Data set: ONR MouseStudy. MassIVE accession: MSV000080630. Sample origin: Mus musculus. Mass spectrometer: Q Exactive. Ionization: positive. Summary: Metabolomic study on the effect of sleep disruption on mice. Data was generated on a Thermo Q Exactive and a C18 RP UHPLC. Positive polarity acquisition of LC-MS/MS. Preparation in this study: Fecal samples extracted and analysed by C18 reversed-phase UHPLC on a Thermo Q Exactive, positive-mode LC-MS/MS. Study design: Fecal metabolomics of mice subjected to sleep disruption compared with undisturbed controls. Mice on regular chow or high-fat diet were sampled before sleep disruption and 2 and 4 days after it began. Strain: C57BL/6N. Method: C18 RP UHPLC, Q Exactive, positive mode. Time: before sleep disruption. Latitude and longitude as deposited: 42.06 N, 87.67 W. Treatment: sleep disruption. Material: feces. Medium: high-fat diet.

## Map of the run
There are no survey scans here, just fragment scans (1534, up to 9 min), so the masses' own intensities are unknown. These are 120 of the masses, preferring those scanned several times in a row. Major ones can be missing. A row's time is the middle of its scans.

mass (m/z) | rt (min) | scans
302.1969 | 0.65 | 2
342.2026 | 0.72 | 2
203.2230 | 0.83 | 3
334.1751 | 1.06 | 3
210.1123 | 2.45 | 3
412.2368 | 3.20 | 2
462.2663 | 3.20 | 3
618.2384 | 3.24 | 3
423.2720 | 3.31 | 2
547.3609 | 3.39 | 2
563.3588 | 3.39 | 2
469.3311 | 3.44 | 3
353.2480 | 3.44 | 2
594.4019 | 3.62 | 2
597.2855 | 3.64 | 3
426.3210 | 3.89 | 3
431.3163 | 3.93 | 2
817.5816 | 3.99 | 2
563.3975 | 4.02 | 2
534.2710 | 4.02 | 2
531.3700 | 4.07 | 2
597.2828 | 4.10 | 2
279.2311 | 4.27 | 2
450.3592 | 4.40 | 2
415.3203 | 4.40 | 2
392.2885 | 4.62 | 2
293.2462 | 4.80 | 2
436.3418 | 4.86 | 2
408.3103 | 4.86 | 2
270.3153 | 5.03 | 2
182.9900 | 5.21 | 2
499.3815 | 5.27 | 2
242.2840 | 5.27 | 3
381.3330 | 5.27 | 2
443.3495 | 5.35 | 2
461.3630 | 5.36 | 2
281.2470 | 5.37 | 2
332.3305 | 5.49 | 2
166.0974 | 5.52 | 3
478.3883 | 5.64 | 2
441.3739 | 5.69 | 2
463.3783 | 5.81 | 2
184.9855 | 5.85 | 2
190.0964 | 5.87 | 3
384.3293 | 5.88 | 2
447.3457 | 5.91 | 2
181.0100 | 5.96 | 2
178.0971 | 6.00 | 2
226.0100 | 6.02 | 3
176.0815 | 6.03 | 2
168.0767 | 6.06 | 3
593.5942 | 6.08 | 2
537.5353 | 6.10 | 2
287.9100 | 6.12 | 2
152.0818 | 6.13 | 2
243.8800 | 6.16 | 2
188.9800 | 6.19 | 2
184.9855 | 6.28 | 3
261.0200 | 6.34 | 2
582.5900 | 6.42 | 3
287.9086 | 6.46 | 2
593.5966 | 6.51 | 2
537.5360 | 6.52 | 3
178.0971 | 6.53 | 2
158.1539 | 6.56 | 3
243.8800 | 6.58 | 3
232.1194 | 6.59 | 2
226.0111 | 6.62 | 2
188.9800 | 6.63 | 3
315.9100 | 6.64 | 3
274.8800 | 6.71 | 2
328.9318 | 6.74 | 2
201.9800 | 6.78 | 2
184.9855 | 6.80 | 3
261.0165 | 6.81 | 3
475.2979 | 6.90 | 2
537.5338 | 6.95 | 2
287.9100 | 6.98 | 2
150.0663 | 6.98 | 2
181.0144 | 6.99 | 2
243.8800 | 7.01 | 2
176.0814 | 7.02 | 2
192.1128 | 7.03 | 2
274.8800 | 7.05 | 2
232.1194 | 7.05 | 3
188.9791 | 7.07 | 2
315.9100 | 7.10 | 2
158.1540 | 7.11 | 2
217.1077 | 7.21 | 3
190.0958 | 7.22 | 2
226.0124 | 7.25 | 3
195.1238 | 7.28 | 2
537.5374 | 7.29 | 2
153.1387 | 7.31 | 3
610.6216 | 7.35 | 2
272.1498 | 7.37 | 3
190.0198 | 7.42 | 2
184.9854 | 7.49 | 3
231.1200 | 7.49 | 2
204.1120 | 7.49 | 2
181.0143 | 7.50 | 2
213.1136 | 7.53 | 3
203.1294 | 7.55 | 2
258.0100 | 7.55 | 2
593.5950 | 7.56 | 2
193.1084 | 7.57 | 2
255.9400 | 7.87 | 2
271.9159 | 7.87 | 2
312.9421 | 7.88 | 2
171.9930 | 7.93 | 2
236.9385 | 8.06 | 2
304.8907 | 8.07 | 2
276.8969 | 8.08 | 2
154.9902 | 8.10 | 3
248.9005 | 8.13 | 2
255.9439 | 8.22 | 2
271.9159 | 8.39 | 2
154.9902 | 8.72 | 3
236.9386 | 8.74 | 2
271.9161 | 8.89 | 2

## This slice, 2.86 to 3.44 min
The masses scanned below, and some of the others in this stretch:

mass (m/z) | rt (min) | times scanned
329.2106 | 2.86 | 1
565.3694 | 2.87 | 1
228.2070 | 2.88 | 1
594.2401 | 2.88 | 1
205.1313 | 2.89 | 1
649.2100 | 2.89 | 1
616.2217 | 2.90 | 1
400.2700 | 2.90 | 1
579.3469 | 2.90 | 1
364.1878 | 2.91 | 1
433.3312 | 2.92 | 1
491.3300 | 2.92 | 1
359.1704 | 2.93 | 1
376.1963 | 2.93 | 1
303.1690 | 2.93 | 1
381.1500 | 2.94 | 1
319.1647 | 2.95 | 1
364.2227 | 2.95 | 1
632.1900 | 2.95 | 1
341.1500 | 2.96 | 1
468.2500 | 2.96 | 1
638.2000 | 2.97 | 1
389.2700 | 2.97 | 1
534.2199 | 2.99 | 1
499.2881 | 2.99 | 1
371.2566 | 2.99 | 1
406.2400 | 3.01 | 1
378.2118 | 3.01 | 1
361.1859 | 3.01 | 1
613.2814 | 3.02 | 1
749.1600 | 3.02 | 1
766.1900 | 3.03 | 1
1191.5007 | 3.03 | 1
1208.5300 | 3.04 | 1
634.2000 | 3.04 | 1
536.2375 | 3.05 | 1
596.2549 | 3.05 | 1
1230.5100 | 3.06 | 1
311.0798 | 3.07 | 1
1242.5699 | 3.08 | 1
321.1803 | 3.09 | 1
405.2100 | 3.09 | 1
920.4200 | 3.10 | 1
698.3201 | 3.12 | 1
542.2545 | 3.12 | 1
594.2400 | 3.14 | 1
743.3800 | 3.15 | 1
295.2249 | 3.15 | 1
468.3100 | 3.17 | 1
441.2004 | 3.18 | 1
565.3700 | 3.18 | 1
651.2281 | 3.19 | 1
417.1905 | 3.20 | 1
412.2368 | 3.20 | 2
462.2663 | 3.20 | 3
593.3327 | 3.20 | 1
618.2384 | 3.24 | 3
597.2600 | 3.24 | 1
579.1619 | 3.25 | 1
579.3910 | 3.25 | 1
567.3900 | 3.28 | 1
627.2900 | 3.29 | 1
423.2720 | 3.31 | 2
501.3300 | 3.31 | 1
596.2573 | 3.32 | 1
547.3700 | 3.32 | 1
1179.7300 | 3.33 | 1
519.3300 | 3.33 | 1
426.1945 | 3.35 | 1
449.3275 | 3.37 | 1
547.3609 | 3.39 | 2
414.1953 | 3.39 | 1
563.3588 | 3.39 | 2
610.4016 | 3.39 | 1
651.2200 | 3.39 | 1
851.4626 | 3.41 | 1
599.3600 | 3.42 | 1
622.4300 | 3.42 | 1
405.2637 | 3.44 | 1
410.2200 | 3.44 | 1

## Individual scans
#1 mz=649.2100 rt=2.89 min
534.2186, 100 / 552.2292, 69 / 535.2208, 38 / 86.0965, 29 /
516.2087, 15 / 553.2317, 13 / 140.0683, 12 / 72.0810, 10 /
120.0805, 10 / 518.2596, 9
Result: Fragments with one fitting formula: 120.0805 C8H10N+, 86.0965 C5H12N+, 72.0810 C4H10N+. Formula: undetermined. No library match.

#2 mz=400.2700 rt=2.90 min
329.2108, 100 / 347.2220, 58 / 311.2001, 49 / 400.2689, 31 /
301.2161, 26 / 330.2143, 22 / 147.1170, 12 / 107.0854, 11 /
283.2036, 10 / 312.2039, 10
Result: Assigned ions: 347.2220 C21H31O4+, 329.2108 C21H29O3+, 311.2001 C21H27O2+. Ion C21H38NO6+, likely [M+NH4]+ of C21H34O6; structure open. (p = 0.84) Likely class: Steroids and steroid derivatives.

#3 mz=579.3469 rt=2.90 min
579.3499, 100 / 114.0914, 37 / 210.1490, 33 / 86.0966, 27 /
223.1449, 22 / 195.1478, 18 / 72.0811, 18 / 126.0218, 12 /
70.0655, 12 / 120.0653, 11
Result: Fragments with one fitting formula: 120.0653 C4H10NO3+, 86.0966 C5H12N+, 72.0811 C4H10N+, 70.0655 C4H8N+. Formula: undetermined. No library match.

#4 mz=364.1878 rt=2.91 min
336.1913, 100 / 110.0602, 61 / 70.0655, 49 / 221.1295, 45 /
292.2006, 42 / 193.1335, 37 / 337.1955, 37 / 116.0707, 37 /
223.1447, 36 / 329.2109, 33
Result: Fragments with one fitting formula: 116.0707 C5H10NO2+, 110.0602 C6H8NO+, 70.0655 C4H8N+. Formula: undetermined. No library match.

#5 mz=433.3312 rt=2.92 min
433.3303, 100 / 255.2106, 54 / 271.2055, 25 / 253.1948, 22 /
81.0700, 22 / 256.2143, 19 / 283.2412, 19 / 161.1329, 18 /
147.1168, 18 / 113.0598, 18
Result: Fragments with one fitting formula: 161.1329 C12H17+, 147.1168 C11H15+, 113.0598 C6H9O2+, 81.0700 C6H9+. Formula: undetermined. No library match.

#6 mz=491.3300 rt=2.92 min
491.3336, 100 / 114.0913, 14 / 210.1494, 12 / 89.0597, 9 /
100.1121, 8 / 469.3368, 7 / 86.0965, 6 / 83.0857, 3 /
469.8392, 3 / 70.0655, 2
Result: Peaks explained: 210.1494 C12H20NO2+, 114.0913 C6H12NO+, 100.1121 C6H14N+, 86.0965 C5H12N+, 83.0857 C6H11+, 70.0655 C4H8N+. Tentatively CC1=C2CC3C(CCC4CC(NS(C)(=O)=O)CCC43C)C2CCC12OC1CC(C)CNC1C2C (C28H46N2O3S, [M+H]+). (p = 0.57).
Structure candidates for C28H46N2O3S [M+H]+, most likely first: CC1=C2CC3C(CCC4CC(NS(C)(=O)=O)CCC43C)C2CCC12OC1CC(C)CNC1C2C: 0.57 | none of these: 0.43

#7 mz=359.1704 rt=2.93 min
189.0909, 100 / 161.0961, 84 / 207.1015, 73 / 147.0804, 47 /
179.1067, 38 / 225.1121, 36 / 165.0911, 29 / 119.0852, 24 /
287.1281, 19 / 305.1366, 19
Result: Mass differences fit C6H12O6 to 179.1067. Fragments with one fitting formula: 119.0852 C9H11+. Tentative formulas, best first: C18H23N4O4+ 0.30. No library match.

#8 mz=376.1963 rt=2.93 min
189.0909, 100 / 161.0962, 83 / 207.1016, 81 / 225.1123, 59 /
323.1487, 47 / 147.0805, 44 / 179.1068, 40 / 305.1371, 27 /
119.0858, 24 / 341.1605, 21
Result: Mass differences fit H2O + NH3 to 341.1605. Peaks explained: 323.1487 C17H23O6+, 225.1123 C12H17O4+, 189.0909 C12H13O2+, 179.1068 C11H15O2+, 161.0962 C11H13O+, 147.0805 C10H11O+. Best ion formula, uncertain: C17H30NO8+. (p = 0.69)

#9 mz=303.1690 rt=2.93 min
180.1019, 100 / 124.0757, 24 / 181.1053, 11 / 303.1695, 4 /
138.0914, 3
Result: Best ion formula, uncertain: C17H23N2O3+. (p = 0.53)

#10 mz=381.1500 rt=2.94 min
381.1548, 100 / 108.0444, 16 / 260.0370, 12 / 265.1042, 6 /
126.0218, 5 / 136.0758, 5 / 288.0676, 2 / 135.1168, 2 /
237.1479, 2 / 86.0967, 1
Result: Fragments with one fitting formula: 136.0758 C8H10NO+, 135.1168 C10H15+, 86.0967 C5H12N+. Formula: undetermined. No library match.

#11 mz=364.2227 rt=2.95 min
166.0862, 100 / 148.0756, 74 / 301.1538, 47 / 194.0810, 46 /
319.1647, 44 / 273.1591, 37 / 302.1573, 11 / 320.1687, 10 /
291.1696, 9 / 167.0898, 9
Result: Mass differences fit C2H7N to 319.1647, C3H9NO2 to 273.1591. Tentative formulas, best first: C19H30N3O4+ 0.48. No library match.

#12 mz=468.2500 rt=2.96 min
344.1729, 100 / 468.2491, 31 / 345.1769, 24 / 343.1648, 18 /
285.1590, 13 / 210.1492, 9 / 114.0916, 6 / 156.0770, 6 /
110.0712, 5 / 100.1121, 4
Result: Fragments with one fitting formula: 114.0916 C6H12NO+, 110.0712 C5H8N3+. Formula: undetermined. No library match.

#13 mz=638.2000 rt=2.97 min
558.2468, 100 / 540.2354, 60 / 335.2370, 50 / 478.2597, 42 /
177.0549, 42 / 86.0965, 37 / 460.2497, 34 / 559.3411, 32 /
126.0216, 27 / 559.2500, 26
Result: Fragments with one fitting formula: 86.0965 C5H12N+. Formula: undetermined. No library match.

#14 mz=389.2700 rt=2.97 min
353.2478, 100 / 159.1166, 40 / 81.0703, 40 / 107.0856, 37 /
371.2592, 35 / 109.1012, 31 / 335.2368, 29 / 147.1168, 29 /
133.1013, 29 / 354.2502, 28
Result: Peaks explained: 353.2478 C24H33O2+, 159.1166 C12H15+, 107.0856 C8H11+, 81.0703 C6H9+. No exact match. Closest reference: 9-acetyl-17-hydroxy-10,14-dimethyl-20-oxahexacyclo[11.9.0.0<2,10>.0<4,9>.0<14, 19>.0<19,21>]docosane, CC(=O)C12CCCCC1CC1C3CC4OC45CC(O)CCC5(C)C3CCC12C ([M+H]+ 387.2894), shifted by +1.9793 (+O -CH2). So [M+H]+ of C24H36O4. The formula is firmer than the structure.

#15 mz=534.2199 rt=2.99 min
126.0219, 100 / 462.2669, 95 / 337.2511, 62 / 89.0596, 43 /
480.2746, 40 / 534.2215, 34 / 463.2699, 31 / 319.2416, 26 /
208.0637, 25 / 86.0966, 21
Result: Fragments with one fitting formula: 89.0596 C4H9O2+, 86.0966 C5H12N+. Formula: undetermined. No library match.

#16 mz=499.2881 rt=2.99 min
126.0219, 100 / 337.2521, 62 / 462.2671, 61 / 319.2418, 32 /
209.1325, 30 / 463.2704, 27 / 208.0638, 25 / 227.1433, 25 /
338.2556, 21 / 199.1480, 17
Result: Formula: undetermined. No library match.

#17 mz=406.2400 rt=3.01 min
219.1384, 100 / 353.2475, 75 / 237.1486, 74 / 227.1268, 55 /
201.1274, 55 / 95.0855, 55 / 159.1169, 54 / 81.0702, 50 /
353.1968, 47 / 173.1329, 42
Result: Fragments with one fitting formula: 173.1329 C13H17+, 159.1169 C12H15+, 95.0855 C7H11+, 81.0702 C6H9+. Formula: undetermined. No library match.

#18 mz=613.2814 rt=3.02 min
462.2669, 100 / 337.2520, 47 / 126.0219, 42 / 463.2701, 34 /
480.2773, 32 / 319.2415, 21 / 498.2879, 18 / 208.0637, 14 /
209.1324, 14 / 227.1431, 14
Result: Assigned ions: 208.0637 C7H14NO4S+, 126.0219 C2H8NO3S+. Tentatively 3-Sulfocholyltaurine, CC(CCC(=O)NCCS(=O)(=O)O)C1CCC2C3C(O)CC4CC(OS(=O)(=O)O)CCC4(C)C3CC(O)C12C or a related isomer (C26H45NO10S2, [M+NH4]+). (p = 0.52). Likely class: Steroids and steroid derivatives.
Structure candidates for C26H45NO10S2 [M+NH4]+, most likely first: 3-Sulfocholyltaurine, CC(CCC(=O)NCCS(=O)(=O)O)C1CCC2C3C(O)CC4CC(OS(=O)(=O)O)CCC4(C)C3CC(O)C12C: 0.28 | CC(CCC(=O)NCCS(=O)(=O)O)C1CCC2C3C(OS(=O)(=O)O)CC4CC(O)CCC4(C)C3CC(O)C12C: 0.14 | CC(CCC(=O)NCCS(=O)(=O)O)C1CCC2C3C(O)CC4CC(O)CCC4(C)C3CC(OS(=O)(=O)O)C12C (in silico): 0.03 | none of these: 0.55

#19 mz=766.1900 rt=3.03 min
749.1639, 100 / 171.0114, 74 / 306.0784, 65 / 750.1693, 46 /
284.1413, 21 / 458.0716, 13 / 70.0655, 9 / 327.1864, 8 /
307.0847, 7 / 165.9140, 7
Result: Mass differences fit NH3 to 749.1639. Fragment formulas: 749.1639 C37H37N2O9S3+, 171.0114 C7H7O3S+, 70.0655 C4H8N+. Likely Acid Blue 9, CCN(Cc1cccc(S(=O)(=O)O)c1)c1ccc(C(=C2C=CC(=[N+](CC)Cc3cccc(S(=O)(=O)[O-])c3)C=C2)c2ccccc2S(=O)(=O)O)cc1 (C37H36N2O9S3, [M+NH4]+). (p = 0.73). Likely class: Benzene and substituted derivatives.
Structure candidates for C37H36N2O9S3 [M+NH4]+, most likely first: Acid Blue 9, CCN(Cc1cccc(S(=O)(=O)O)c1)c1ccc(C(=C2C=CC(=[N+](CC)Cc3cccc(S(=O)(=O)[O-])c3)C=C2)c2ccccc2S(=O)(=O)O)cc1: 0.73 | CCN(Cc1ccccc1S(=O)(=O)O)c1ccc(C(=C2C=CC(=[N+](CC)Cc3ccccc3S(=O)(=O)O)C=C2)c2ccccc2S(=O)(=O)[O-])cc1: 0.03 | C.I. Acid Green 5, CCN(Cc1cccc(S(=O)(=O)O)c1)c1ccc(C(=C2C=CC(=[N+](CC)Cc3cccc(S(=O)(=O)[O-])c3)C=C2)c2ccc(S(=O)(=O)O)cc2)cc1: 0.03 | none of these: 0.21

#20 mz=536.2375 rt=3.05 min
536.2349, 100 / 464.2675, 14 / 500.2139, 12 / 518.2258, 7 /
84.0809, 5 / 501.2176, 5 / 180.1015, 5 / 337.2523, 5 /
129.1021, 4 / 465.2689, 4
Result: Mass differences fit H2O to 518.2258. Fragments with one fitting formula: 84.0809 C5H10N+. Formula: undetermined. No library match.

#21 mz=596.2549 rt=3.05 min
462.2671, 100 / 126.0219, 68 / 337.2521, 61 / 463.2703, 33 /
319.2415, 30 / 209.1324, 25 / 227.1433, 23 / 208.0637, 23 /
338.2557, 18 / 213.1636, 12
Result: Fragments: 337.2521 C24H33O+, 319.2415 C24H31+, 227.1433 C16H19O+, 209.1324 C16H17+, 208.0637 C7H14NO4S+, 126.0219 C2H8NO3S+. Tentatively 3-Sulfocholyltaurine, CC(CCC(=O)NCCS(=O)(=O)O)C1CCC2C3C(O)CC4CC(OS(=O)(=O)O)CCC4(C)C3CC(O)C12C or a related isomer (C26H45NO10S2, [M+H]+). (p = 0.52). Likely class: Steroids and steroid derivatives.
Structure candidates for C26H45NO10S2 [M+H]+, most likely first: 3-Sulfocholyltaurine, CC(CCC(=O)NCCS(=O)(=O)O)C1CCC2C3C(O)CC4CC(OS(=O)(=O)O)CCC4(C)C3CC(O)C12C: 0.40 | CC(CCC(=O)NCCS(=O)(=O)O)C1CCC2C3C(OS(=O)(=O)O)CC4CC(O)CCC4(C)C3CC(O)C12C: 0.13 | CC(CCC(=O)NCCS(=O)(=O)O)C1CCC2C3C(OS(=O)(=O)O)C(O)C4CC(O)CCC4(C)C3CCC12C: 0.06 | none of these: 0.41

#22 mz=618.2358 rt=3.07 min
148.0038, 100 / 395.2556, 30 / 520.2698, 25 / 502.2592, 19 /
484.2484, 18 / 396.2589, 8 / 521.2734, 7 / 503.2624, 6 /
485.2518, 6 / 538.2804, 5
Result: Fragments: 538.2804 C26H45NNaO7S+, 520.2698 C26H43NNaO6S+. Tentatively 3-Sulfocholyltaurine, CC(CCC(=O)NCCS(=O)(=O)O)C1CCC2C3C(O)CC4CC(OS(=O)(=O)O)CCC4(C)C3CC(O)C12C or a related isomer (C26H45NO10S2, [M+Na]+). (p = 0.52). Likely class: Steroids and steroid derivatives.
Structure candidates for C26H45NO10S2 [M+Na]+, most likely first: 3-Sulfocholyltaurine, CC(CCC(=O)NCCS(=O)(=O)O)C1CCC2C3C(O)CC4CC(OS(=O)(=O)O)CCC4(C)C3CC(O)C12C: 0.14 | CC(CCC(=O)NCCS(=O)(=O)O)C1CCC2C3C(OS(=O)(=O)O)CC4CC(O)CCC4(C)C3CC(O)C12C: 0.09 | CC(CCC(=O)NCCS(=O)(=O)O)C1CCC2C3C(OS(=O)(=O)O)C(O)C4CC(O)CCC4(C)C3CCC12C: 0.07 | none of these: 0.70

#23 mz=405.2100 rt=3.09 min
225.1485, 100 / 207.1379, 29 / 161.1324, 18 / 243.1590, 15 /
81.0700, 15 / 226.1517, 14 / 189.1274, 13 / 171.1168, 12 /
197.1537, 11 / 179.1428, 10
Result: Mass differences fit C6H10O5 to 243.1590, C6H12O6 to 225.1485. Tentative formulas, best first: C19H33O9+ 0.66; C23H33O4S+ 0.16. Top candidate: [M+H]+ of C19H32O9. Assuming C19H33O9+: fragments: 225.1485 C13H21O3+, 207.1379 C13H19O2+. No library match. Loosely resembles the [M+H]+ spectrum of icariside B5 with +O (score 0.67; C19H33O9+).

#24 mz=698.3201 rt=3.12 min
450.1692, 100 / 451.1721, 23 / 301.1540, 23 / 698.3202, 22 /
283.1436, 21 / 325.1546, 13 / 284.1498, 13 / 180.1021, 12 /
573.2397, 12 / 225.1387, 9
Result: Peaks explained: 450.1692 C21H28N3O6S+, 180.1021 C10H14NO2+. Ion C35H48N5O8S+, likely [M+H]+ of C35H47N5O8S; structure open. (p = 0.85) Likely class: Tetrapyrroles and derivatives.

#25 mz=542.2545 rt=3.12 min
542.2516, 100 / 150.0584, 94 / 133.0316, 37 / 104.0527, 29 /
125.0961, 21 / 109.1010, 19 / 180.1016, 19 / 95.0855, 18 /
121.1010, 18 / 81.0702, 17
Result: Fragments with one fitting formula: 121.1010 C9H13+, 109.1010 C8H13+, 95.0855 C7H11+, 81.0702 C6H9+. Tentative formulas, best first: C30H40NO6S+ 0.08. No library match.

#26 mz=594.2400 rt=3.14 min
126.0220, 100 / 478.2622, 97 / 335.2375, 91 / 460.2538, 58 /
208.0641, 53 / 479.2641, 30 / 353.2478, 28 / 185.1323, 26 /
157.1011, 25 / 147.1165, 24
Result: Fragments: 478.2622 C22H40NO10+, 335.2375 C24H31O+, 126.0220 C2H8NO3S+. Ion C26H44NO10S2+, likely [M+H]+ of C26H43NO10S2; structure open. (p = 0.72) Likely class: Steroids and steroid derivatives.

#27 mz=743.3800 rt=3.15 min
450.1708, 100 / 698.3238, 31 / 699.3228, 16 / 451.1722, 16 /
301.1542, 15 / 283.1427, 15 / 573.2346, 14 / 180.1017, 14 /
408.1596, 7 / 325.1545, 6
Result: Mass differences fit C2H7N to 698.3238. Formula: undetermined. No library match.

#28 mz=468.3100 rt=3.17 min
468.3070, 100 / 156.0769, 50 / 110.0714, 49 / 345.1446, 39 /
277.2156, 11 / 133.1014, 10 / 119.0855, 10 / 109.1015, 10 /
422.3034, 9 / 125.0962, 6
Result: Mass differences fit CH2O2 to 422.3034. Fragments with one fitting formula: 133.1014 C10H13+, 119.0855 C9H11+, 109.1015 C8H13+. Formula: undetermined. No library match.

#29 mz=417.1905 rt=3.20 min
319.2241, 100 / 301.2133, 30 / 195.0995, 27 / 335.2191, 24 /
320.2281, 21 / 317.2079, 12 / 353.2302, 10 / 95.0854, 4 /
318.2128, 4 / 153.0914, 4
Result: Fragment formulas: 319.2241 C18H32NaO3+, 195.0995 C9H16NaO3+. Best ion formula, uncertain: C18H34NaO7S+. (p = 0.66).
Structure candidates for C18H34O7S [M+Na]+, most likely first: 8-(3-octyloxiran-2-yl)-8-sulfooctaneperoxoic acid, CCCCCCCCC1OC1C(CCCCCCC(=O)OO)S(=O)(=O)O: 0.08 | 9-(3-heptyloxiran-2-yl)-9-sulfononaneperoxoic acid, CCCCCCCC1OC1C(CCCCCCCC(=O)OO)S(=O)(=O)O: 0.07 | 10-hydroxy-11-(3-pentyloxiran-2-yl)-9-sulfoundecanoic acid, CCCCCC1OC1CC(O)C(CCCCCCCC(=O)O)S(=O)(=O)O: 0.06 | none of these: 0.79

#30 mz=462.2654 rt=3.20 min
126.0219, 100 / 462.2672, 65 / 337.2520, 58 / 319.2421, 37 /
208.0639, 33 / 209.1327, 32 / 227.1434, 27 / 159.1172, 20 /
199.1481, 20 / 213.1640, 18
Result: Fragments: 337.2520 C24H33O+, 126.0219 C2H8NO3S+. Best ion formula, uncertain: C26H40NO4S+. May be an in-source fragment. (p = 0.64)

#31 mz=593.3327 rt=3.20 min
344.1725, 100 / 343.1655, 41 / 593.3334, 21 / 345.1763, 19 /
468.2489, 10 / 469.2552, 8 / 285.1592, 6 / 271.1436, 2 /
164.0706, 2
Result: Assigned product ions: 468.2489 C26H34N3O5+, 343.1655 C19H23N2O4+, 285.1592 C17H21N2O2+. Ion C33H45N4O6+, likely [M+H]+ of C33H44N4O6; structure open. (p = 0.74). Likely class: Tetrapyrroles and derivatives.
Structure candidates for C33H44N4O6 [M+H]+, most likely first: CCC1=C(C)C(Cc2[nH]c(C=C3N=C(CC4NC(=O)C(C)C4CC)C(C)=C3CCC(=O)O)c(CCC(=O)O)c2C)NC1=O (in silico): 0.16 | none of these: 0.84

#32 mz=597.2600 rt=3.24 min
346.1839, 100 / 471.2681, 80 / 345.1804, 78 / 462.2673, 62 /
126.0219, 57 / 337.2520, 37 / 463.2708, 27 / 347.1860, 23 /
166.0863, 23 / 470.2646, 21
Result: Formula: undetermined. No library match.

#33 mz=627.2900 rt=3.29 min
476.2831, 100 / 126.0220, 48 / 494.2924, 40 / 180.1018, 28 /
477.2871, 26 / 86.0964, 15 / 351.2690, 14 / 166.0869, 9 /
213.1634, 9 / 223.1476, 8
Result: Fragments with one fitting formula: 86.0964 C5H12N+. Formula: undetermined. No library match.

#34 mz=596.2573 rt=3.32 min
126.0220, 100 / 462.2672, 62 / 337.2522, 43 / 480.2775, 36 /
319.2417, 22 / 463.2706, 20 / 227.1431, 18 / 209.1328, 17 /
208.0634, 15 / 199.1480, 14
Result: This mass peaks at the same time as that of scan 22, and the two masses fit one molecule, C26H45NO10S2, as [M+Na]+ there and [M+H]+ here. Assigned product ions: 462.2672 C22H40NO9+, 337.2522 C24H33O+, 126.0220 C2H8NO3S+. Tentatively 3-Sulfocholyltaurine, CC(CCC(=O)NCCS(=O)(=O)O)C1CCC2C3C(O)CC4CC(OS(=O)(=O)O)CCC4(C)C3CC(O)C12C or a related isomer (C26H45NO10S2, [M+H]+). (p = 0.51). Likely class: Steroids and steroid derivatives.
Structure candidates for C26H45NO10S2 [M+H]+, most likely first: 3-Sulfocholyltaurine, CC(CCC(=O)NCCS(=O)(=O)O)C1CCC2C3C(O)CC4CC(OS(=O)(=O)O)CCC4(C)C3CC(O)C12C: 0.13 | CC(CCC(=O)NCCS(=O)(=O)O)C1CCC2C3C(OS(=O)(=O)O)CC4CC(O)CCC4(C)C3CC(O)C12C: 0.06 | CC(CCC(=O)NCCS(=O)(=O)O)C1CCC2C3C(OS(=O)(=O)O)C(O)C4CC(O)CCC4(C)C3CCC12C: 0.03 | none of these: 0.78

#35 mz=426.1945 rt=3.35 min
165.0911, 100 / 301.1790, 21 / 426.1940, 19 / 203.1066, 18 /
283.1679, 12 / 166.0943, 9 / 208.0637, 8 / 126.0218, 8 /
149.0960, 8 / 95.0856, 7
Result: Fragments: 301.1790 C19H25O3+, 203.1066 C13H15O2+, 165.0911 C10H13O2+. Ion formula C21H32NO6S+; adduct and structure open. (p = 0.90)

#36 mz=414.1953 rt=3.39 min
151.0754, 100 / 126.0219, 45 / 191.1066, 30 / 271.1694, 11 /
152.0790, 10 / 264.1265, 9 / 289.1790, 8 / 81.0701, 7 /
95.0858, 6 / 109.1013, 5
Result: Peaks explained: 289.1790 C18H25O3+, 271.1694 C18H23O2+, 264.1265 C11H22NO4S+, 191.1066 C12H15O2+, 151.0754 C9H11O2+, 126.0219 C2H8NO3S+. Ion C20H32NO6S+, likely [M+H]+ of C20H31NO6S; structure open. (p = 0.97). Likely class: Benzopyrans.
Structure candidates for C20H31NO6S [M+H]+, most likely first: Cc1c(O)cc2c(c1C)OC(C)(CCCC(C)C(=O)NCCS(=O)(=O)O)CC2 (in silico): 0.21 | none of these: 0.79

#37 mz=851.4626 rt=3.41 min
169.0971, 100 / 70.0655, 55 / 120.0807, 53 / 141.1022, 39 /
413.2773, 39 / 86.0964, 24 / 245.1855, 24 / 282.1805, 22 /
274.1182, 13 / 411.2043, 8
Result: Ion formula C43H63N8O10+; adduct and structure open. (p = 0.90)

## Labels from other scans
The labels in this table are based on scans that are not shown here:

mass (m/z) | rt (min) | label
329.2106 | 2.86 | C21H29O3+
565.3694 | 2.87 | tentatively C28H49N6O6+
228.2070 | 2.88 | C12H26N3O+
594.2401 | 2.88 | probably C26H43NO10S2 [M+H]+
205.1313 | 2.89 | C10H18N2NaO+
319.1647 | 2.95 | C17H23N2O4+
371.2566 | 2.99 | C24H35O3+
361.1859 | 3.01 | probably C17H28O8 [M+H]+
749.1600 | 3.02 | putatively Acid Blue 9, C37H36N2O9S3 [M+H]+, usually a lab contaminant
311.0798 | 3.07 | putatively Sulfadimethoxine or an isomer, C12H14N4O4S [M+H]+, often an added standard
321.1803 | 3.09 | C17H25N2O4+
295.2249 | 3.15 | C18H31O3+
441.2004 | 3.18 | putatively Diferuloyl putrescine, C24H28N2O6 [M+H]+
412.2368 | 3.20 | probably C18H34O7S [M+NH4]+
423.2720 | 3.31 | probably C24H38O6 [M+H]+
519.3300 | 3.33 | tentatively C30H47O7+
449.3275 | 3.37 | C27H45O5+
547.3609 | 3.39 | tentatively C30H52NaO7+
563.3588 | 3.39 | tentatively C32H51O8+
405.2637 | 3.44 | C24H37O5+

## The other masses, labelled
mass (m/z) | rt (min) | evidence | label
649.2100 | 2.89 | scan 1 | unassigned
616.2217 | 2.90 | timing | probably [M+Na]+ of the molecule that gives 594.2401 (C26H43NO10S2)
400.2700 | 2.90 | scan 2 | probably C21H34O6 [M+NH4]+
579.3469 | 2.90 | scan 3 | unassigned
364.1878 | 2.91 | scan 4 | unassigned
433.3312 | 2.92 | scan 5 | unassigned
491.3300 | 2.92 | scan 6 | tentatively CC1=C2CC3C(CCC4CC(NS(C)(=O)=O)CCC43C)C2CCC12OC1CC(C)CNC1C2C, C28H46N2O3S [M+H]+
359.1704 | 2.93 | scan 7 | unassigned
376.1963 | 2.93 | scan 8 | tentatively C17H30NO8+
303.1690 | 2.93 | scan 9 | tentatively C17H23N2O3+
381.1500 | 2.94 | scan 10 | unassigned
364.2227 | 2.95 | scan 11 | unassigned
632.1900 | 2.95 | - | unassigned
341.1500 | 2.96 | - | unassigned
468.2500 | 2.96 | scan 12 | unassigned
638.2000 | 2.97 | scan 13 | unassigned
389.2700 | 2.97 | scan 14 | probably C24H36O4 [M+H]+
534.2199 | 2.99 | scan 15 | unassigned
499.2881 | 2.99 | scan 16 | unassigned
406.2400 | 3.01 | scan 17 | unassigned
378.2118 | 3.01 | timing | probably [M+NH4]+ of the molecule that gives 361.1859 (C17H28O8)
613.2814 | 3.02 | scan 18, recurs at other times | tentatively 3-Sulfocholyltaurine or an isomer, C26H45NO10S2 [M+NH4]+ (perhaps background, or a peak's tail)
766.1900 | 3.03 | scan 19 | likely Acid Blue 9, C37H36N2O9S3 [M+NH4]+, usually a lab contaminant
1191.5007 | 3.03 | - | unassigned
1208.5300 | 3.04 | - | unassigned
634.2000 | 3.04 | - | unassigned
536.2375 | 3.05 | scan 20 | unassigned
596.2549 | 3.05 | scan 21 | tentatively 3-Sulfocholyltaurine or an isomer, C26H45NO10S2 [M+H]+
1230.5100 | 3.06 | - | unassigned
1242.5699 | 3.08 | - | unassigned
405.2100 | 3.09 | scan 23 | unassigned
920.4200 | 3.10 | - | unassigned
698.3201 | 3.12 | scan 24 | probably C35H47N5O8S [M+H]+
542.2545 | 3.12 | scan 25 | unassigned
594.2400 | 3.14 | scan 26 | probably C26H43NO10S2 [M+H]+
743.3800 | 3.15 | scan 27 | unassigned
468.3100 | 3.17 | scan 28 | unassigned
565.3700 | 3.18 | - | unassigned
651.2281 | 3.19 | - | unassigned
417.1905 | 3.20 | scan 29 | tentatively C18H34NaO7S+
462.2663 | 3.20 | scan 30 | tentatively C26H40NO4S+
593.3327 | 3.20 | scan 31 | probably C33H44N4O6 [M+H]+
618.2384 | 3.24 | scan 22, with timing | probably [M+Na]+ of the molecule that gives 596.2573 (tentatively 3-Sulfocholyltaurine or an isomer)
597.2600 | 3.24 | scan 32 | unassigned
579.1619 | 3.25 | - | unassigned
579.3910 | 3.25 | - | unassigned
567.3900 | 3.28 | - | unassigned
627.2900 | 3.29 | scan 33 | unassigned
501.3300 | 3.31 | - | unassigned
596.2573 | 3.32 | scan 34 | tentatively 3-Sulfocholyltaurine or an isomer, C26H45NO10S2 [M+H]+
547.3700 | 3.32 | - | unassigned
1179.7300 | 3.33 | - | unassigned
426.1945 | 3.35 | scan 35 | C21H32NO6S+
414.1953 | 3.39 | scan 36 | probably C20H31NO6S [M+H]+
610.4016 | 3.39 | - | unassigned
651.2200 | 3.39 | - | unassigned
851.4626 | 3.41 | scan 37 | C43H63N8O10+
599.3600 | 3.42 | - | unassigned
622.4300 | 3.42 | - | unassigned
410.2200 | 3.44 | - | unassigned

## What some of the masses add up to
- At 2.88 min, 2 masses probably come from one molecule, C26H43NO10S2: 594.2401 [M+H]+ and 616.2217 [M+Na]+.
- At 3.01 min, 2 masses probably come from one molecule, C17H28O8: 361.1859 [M+H]+ and 378.2118 [M+NH4]+.
- At 3.32 min, 2 masses probably come from one molecule, tentatively 3-Sulfocholyltaurine or an isomer (C26H45NO10S2): 596.2573 [M+H]+ and 618.2384 [M+Na]+.